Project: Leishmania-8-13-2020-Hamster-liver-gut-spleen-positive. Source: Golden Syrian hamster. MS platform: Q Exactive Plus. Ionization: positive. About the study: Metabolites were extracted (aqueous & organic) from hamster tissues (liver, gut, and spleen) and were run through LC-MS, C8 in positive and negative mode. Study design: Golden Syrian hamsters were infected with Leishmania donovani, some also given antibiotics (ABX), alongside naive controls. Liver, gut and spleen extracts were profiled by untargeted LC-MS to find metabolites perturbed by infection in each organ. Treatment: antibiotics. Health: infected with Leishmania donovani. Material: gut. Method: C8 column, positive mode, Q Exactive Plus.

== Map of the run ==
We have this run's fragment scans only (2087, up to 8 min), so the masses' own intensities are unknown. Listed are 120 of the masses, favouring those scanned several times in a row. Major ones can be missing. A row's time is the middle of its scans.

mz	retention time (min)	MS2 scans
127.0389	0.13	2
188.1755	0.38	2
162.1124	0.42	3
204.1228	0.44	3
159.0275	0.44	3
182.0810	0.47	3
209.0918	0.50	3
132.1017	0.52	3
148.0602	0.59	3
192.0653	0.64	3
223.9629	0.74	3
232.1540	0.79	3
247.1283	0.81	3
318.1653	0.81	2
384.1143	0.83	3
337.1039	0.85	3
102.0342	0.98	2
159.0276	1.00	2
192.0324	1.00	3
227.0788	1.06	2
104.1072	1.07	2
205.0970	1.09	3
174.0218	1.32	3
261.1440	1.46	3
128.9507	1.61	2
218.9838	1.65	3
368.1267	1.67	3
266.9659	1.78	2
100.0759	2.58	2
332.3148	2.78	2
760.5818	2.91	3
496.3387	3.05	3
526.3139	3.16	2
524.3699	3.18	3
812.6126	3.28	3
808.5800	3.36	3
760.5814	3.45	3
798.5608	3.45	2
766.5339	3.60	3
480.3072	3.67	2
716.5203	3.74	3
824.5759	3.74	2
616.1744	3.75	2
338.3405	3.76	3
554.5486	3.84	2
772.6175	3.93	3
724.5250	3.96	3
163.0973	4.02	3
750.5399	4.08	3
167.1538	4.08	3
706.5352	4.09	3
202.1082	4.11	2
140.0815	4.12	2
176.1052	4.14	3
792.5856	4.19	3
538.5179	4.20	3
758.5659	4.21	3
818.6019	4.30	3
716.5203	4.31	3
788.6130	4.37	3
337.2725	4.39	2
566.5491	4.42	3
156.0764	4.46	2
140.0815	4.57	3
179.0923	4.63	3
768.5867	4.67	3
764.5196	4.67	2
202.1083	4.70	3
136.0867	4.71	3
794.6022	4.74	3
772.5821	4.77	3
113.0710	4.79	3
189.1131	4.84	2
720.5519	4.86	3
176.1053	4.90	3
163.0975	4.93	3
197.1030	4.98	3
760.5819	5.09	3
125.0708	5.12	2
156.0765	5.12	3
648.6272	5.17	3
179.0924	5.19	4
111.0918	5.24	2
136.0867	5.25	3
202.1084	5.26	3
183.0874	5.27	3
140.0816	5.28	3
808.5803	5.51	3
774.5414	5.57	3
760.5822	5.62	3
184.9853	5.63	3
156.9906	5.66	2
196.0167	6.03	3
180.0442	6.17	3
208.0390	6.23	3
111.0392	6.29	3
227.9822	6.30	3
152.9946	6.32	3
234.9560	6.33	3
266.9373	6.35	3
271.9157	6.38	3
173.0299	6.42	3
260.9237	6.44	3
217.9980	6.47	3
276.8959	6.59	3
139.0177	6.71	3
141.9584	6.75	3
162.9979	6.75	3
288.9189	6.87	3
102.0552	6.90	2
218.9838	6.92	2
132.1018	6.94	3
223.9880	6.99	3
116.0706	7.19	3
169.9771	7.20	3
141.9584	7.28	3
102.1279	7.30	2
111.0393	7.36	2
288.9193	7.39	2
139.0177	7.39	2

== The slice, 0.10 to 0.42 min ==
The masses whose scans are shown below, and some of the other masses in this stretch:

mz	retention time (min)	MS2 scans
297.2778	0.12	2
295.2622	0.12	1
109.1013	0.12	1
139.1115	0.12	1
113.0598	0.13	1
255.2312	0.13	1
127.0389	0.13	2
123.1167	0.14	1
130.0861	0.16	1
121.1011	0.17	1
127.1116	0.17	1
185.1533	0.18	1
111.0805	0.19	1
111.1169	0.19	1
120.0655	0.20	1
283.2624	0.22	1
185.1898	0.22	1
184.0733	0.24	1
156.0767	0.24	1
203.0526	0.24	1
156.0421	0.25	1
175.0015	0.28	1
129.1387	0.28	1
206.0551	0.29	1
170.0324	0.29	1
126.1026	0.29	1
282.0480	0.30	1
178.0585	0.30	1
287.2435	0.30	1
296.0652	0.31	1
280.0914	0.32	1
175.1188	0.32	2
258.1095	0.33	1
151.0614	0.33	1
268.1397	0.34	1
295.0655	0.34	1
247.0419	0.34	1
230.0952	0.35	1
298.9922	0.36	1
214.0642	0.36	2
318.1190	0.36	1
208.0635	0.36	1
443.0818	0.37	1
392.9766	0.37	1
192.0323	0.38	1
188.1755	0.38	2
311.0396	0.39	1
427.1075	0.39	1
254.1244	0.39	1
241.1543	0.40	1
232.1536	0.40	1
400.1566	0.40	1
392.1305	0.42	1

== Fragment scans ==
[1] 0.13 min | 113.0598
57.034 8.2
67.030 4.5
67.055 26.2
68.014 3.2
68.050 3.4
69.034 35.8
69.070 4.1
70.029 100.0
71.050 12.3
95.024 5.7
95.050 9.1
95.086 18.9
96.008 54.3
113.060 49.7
C6H9O2+; most likely C6H8O2 as [M+H]+. No structure assigned.

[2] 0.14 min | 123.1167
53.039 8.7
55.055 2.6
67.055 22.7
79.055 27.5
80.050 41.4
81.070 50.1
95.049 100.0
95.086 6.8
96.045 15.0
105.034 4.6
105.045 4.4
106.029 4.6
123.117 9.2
The ion is C9H15+.

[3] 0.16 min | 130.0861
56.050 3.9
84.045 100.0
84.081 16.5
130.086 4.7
Tentatively Pipecolic acid, O=C(O)C1CCCCN1 (C6H11NO2, [M+H]+). Likely class: Carboxylic acids and derivatives.
Chance of each structure for C6H11NO2 [M+H]+:
  Pipecolic acid, O=C(O)C1CCCCN1 65%
  other 35%
Assigned peaks:
  130.086: C6H12NO2+ precursor
  84.081: C5H10N+
  84.045: C4H6NO+

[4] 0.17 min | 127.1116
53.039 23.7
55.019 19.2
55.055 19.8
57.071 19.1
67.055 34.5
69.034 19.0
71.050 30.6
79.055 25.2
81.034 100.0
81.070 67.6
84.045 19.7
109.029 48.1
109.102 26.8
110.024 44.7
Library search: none. No formula scored well. Precursor loses H2O to 109.102, C2H6O to 81.070, C4H8 to 71.050. Small ions: 109.102 C8H13+, 81.070 C6H9+, 71.050 C4H7O+, 69.034 C4H5O+, 67.055 C5H7+, 57.071 C4H9+, 55.055 C4H7+, 55.019 C3H3O+, 53.039 C4H5+.

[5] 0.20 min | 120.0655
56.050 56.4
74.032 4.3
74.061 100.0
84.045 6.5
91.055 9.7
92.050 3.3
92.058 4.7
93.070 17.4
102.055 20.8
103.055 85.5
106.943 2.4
Tentatively threonine, CC(O)C(N)C(=O)O (C4H9NO3, [M+H]+). Likely class: Carboxylic acids and derivatives.
Chance of each structure for C4H9NO3 [M+H]+:
  threonine, CC(O)C(N)C(=O)O 59%
  O=C(O)CNCCO 7%
  other 34%
Assigned peaks:
  102.055: C4H8NO2+
  84.045: C4H6NO+
  74.061: C3H8NO+
  56.050: C3H6N+

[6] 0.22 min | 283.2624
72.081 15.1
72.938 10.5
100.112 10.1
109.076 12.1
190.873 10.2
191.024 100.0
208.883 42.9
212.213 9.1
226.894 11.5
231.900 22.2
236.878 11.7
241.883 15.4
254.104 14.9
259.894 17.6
Tentative composition C18H35O2+. Much of the strong signal is not assigned to this ion.

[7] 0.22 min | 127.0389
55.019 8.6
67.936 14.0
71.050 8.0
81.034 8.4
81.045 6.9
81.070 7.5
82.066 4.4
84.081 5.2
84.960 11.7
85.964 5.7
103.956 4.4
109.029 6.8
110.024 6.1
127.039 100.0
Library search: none. No formula scored well. Precursor loses H2O to 109.029, CH2O2 to 81.034. Small ions: 81.045 C4H5N2+, 81.034 C5H5O+, 71.050 C4H7O+, 55.019 C3H3O+.

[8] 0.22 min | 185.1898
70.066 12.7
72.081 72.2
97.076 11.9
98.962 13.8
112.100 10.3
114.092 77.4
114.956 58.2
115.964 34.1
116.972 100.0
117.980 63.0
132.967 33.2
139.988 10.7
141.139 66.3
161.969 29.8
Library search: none. No formula scored well. Small ions: 141.139 C8H17N2+.

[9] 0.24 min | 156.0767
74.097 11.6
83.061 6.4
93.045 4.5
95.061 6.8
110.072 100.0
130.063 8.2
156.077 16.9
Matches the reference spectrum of histidine. Formula C6H9N3O2, ion [M+H]+, structure NC(Cc1cnc[nH]1)C(=O)O. Class: Organic acids and derivatives / Carboxylic acids and derivatives.
Assigned peaks:
  156.077: C6H10N3O2+ precursor
  110.072: C5H8N3+ histidine immonium
  95.061: C5H7N2+
  93.045: C5H5N2+
  83.061: C4H7N2+ from *Cc1cnc[nH]1

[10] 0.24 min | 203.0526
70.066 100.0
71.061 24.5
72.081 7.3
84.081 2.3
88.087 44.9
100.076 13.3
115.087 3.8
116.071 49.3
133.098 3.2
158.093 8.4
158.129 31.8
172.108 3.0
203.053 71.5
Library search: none. No formula scored well. Small ions: 71.061 C3H7N2+.

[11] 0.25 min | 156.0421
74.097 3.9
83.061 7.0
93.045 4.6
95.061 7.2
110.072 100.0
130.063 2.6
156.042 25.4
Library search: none. No formula scored well.

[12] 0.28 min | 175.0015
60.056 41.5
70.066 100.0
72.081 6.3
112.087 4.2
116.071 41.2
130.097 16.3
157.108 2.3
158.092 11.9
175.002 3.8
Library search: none. No formula scored well.

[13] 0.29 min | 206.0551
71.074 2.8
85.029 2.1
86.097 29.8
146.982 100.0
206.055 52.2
Likely Phosphocholine, C[N+](C)(C)CCOP(=O)([O-])O (C5H14NO4P, [M+Na]+). Likely class: Organic phosphoric acids and derivatives.
Chance of each structure for C5H14NO4P [M+Na]+:
  Phosphocholine, C[N+](C)(C)CCOP(=O)([O-])O 90%
  other 10%
Assigned peaks:
  206.055: C5H14NNaO4P+ precursor
  146.982: C2H5NaO4P+
  86.097: C5H12N+

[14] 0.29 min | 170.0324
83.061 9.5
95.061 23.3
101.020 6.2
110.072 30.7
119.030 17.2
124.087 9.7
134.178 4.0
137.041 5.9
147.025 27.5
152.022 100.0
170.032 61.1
Tentatively Creatine, CN(CC(=O)O)C(=N)N (C4H9N3O2, [M+K]+). This ion alone may not settle the call.
Assigned peaks:
  170.032: C4H9KN3O2+ precursor
  152.022: C4H7KN3O+
  83.061: C4H7N2+

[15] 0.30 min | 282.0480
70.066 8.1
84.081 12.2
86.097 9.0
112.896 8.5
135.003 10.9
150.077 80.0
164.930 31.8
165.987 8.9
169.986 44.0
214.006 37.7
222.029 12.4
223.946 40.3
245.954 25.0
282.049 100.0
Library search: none. No formula scored well. Small ions: 70.066 C4H8N+.

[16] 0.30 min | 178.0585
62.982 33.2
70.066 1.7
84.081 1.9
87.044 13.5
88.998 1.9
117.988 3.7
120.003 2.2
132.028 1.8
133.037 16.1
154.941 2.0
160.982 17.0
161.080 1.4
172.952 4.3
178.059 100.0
Appears at about the same time as scan 9, and together they fit one molecule, C6H9N3O2, as [M+H]+ there and [M+Na]+ here. That would make the ion C6H9N3NaO2+.

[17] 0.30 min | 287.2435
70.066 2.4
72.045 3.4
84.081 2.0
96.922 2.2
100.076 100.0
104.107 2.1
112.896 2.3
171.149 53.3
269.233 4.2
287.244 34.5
Likely N1,N12-Diacetylspermine, CC(=O)NCCCNCCCCNCCCNC(C)=O (C14H30N4O2, [M+H]+). Likely class: Carboximidic acids and derivatives.
Chance of each structure for C14H30N4O2 [M+H]+:
  N1,N12-Diacetylspermine, CC(=O)NCCCNCCCCNCCCNC(C)=O 72%
  other 28%
Assigned peaks:
  287.244: C14H31N4O2+ precursor
  269.233: C14H29N4O+
  171.149: C9H19N2O+ from *CCCCNCCCNC(C)=O
  100.076: C5H10NO+ from *CCCNC(C)=O

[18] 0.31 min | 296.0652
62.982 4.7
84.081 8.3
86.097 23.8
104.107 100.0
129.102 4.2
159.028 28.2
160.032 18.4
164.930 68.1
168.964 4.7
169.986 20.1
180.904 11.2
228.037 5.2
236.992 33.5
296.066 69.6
Likely Glycero-3-phosphocholine, C[N+](C)(C)CCOP(=O)([O-])OCC(O)CO (C8H20NO6P, [M+K]+).
Chance of each structure for C8H20NO6P [M+K]+:
  Glycero-3-phosphocholine, C[N+](C)(C)CCOP(=O)([O-])OCC(O)CO 75%
  other 25%
Assigned peaks:
  296.066: C8H20KNO6P+ precursor
  236.992: C5H11KO6P+ from *CCOP(=O)([O-])OCC(O)CO
  104.107: C5H14NO+ choline
  86.097: C5H12N+
  84.081: C5H10N+

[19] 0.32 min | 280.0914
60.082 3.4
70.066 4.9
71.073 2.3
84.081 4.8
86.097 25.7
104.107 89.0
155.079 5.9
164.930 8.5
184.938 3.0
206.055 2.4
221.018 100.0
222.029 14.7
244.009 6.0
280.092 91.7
Appears at about the same time as scan 18, and together they fit one molecule, C8H20NO6P, as [M+K]+ there and [M+Na]+ here. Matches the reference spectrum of Glycero-3-phosphocholine. Formula C8H20NO6P, ion [M+Na]+, structure C[N+](C)(C)CCOP(=O)([O-])OCC(O)CO. (Lipids and lipid-like molecules / Glycerophospholipids).
Assigned peaks:
  280.092: C8H20NNaO6P+ precursor
  221.018: C5H11NaO6P+ from *CCOP(=O)([O-])OCC(O)CO
  104.107: C5H14NO+ choline
  86.097: C5H12N+
  60.082: C3H10N+ protonated trimethylamine

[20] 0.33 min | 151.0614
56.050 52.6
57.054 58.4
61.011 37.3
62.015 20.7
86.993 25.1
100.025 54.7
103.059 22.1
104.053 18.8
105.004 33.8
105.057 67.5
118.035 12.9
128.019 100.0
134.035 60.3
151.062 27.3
The ion is C5H12NO2S+. What was isolated is the M+1 isotope of that ion.

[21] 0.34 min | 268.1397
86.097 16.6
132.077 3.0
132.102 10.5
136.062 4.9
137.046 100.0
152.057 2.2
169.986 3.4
C11H18N5O3+; most likely C11H17N5O3 as [M+H]+. No structure assigned. Likely class: Carboxylic acids and derivatives.
Assigned peaks:
  137.046: C5H5N4O+
  136.062: C5H6N5+
  132.102: C6H14NO2+
  86.097: C5H12N+

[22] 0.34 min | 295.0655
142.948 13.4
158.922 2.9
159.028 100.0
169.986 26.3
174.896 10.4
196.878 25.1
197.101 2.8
Tentative composition C10H8N8NaO2+. This ion alone may not settle the call.
Assigned peaks:
  159.028: C5H4N4NaO+

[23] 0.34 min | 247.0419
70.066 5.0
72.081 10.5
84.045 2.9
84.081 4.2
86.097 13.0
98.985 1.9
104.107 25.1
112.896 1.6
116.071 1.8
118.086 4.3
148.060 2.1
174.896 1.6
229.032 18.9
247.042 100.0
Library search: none. Formula candidates: C5H15N2O5S2+, score 0.22. Precursor loses H2O to 229.032.

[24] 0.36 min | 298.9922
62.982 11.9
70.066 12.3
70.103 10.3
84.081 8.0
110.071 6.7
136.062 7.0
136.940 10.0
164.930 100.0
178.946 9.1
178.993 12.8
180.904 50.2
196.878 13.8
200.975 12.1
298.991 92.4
Probably not a sample metabolite as such: iron adduct ion, FeC13H11N2OS+.

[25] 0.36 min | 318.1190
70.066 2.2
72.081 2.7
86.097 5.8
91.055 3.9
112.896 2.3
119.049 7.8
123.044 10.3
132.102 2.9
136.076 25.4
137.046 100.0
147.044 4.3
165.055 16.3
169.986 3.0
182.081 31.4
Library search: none. No formula scored well. Small ions: 86.097 C5H12N+.

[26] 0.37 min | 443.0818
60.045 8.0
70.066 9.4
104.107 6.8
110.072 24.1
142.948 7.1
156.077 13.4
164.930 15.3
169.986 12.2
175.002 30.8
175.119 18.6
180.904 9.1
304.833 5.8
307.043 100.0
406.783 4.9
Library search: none. No formula scored well. Small ions: 156.077 C6H10N3O2+, 110.072 C5H8N3+, 104.107 C5H14NO+, 70.066 C4H8N+, 60.045 C2H6NO+. Commonly read as 110.072 (histidine immonium), though other structures fit.

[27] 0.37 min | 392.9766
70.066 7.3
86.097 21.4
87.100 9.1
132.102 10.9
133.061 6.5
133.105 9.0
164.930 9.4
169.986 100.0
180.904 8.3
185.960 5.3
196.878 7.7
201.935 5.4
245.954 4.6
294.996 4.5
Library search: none. No formula scored well. Small ions: 86.097 C5H12N+, 70.066 C4H8N+. Commonly read as 86.097 (leucine or isoleucine immonium), though other structures fit.

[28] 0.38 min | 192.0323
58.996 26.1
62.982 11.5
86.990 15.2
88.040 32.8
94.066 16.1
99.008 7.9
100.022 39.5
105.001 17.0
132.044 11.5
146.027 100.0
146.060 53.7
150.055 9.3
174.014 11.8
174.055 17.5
C6H10NO4S+; most likely C6H9NO4S as [M+H]+. No structure assigned. Likely class: Carboxylic acids and derivatives.
Assigned peaks:
  146.027: C5H8NO2S+
  105.001: C3H5O2S+
  100.022: C4H6NS+
  99.008: C4H3O3+
  94.066: C6H8N+
  88.040: C3H6NO2+
  86.990: C3H3OS+
  58.996: C2H3S+

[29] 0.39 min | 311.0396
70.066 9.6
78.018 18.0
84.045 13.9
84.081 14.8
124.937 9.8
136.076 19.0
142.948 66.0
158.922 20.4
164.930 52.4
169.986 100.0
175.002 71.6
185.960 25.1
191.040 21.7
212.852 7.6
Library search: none. No formula scored well. Small ions: 84.081 C5H10N+, 84.045 C4H6NO+, 70.066 C4H8N+.

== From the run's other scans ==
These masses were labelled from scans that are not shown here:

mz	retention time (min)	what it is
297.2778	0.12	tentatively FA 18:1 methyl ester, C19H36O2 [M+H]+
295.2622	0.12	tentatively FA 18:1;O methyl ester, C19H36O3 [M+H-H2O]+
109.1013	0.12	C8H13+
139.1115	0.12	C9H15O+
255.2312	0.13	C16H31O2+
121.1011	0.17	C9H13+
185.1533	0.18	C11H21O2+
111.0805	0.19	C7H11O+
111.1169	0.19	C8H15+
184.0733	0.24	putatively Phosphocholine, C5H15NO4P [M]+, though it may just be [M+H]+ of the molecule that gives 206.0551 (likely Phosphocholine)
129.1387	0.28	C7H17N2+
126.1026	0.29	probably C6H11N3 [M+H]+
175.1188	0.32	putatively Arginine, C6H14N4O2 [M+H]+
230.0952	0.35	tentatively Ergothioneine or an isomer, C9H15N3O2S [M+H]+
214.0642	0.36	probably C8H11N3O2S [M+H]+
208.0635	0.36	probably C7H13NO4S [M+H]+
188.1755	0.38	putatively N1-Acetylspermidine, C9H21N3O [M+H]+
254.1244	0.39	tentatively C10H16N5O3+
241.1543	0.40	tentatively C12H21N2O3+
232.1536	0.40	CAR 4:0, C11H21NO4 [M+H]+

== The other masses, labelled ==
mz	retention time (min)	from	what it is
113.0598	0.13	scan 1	probably C6H8O2 [M+H]+
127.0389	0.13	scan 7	not assigned
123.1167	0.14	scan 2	probably C9H15+
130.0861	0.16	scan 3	tentatively Pipecolic acid, C6H11NO2 [M+H]+
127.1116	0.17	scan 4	not assigned
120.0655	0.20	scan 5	tentatively threonine, C4H9NO3 [M+H]+
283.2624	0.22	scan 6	tentatively C18H35O2+ (the spectrum may be mixed)
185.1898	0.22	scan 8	not assigned
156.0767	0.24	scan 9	putatively histidine, C6H9N3O2 [M+H]+
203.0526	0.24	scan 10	not assigned
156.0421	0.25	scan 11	not assigned
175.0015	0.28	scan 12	not assigned
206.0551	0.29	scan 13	likely Phosphocholine, C5H14NO4P [M+Na]+
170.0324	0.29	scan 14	tentatively Creatine, C4H9N3O2 [M+K]+
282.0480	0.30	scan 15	not assigned
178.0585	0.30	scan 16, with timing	probably [M+Na]+ of the molecule that gives 156.0767 (putatively histidine)
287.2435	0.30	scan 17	likely N1,N12-Diacetylspermine, C14H30N4O2 [M+H]+
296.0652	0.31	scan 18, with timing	probably [M+K]+ of the molecule that gives 280.0914 (putatively Glycero-3-phosphocholine)
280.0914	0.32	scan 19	putatively Glycero-3-phosphocholine, C8H20NO6P [M+Na]+
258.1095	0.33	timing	probably [M+H]+ of the molecule that gives 280.0914 (putatively Glycero-3-phosphocholine)
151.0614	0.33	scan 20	perhaps an isotope peak of C5H12NO2S+
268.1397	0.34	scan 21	probably C11H17N5O3 [M+H]+
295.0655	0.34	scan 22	tentatively C10H8N8NaO2+
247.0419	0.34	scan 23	not assigned
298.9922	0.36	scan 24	probably an iron adduct ion
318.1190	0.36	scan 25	not assigned
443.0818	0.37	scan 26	not assigned
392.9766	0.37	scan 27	not assigned
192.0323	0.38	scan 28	probably C6H9NO4S [M+H]+
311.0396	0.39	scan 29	not assigned
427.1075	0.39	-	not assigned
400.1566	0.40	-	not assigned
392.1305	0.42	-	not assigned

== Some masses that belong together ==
- At 0.24 min, 2 masses probably come from one molecule, putatively histidine (C6H9N3O2): 156.0767 [M+H]+ and 178.0585 [M+Na]+.
- At 0.32 min, 3 masses probably come from one molecule, putatively Glycero-3-phosphocholine (C8H20NO6P): 280.0914 [M+Na]+, 258.1095 [M+H]+ and 296.0652 [M+K]+.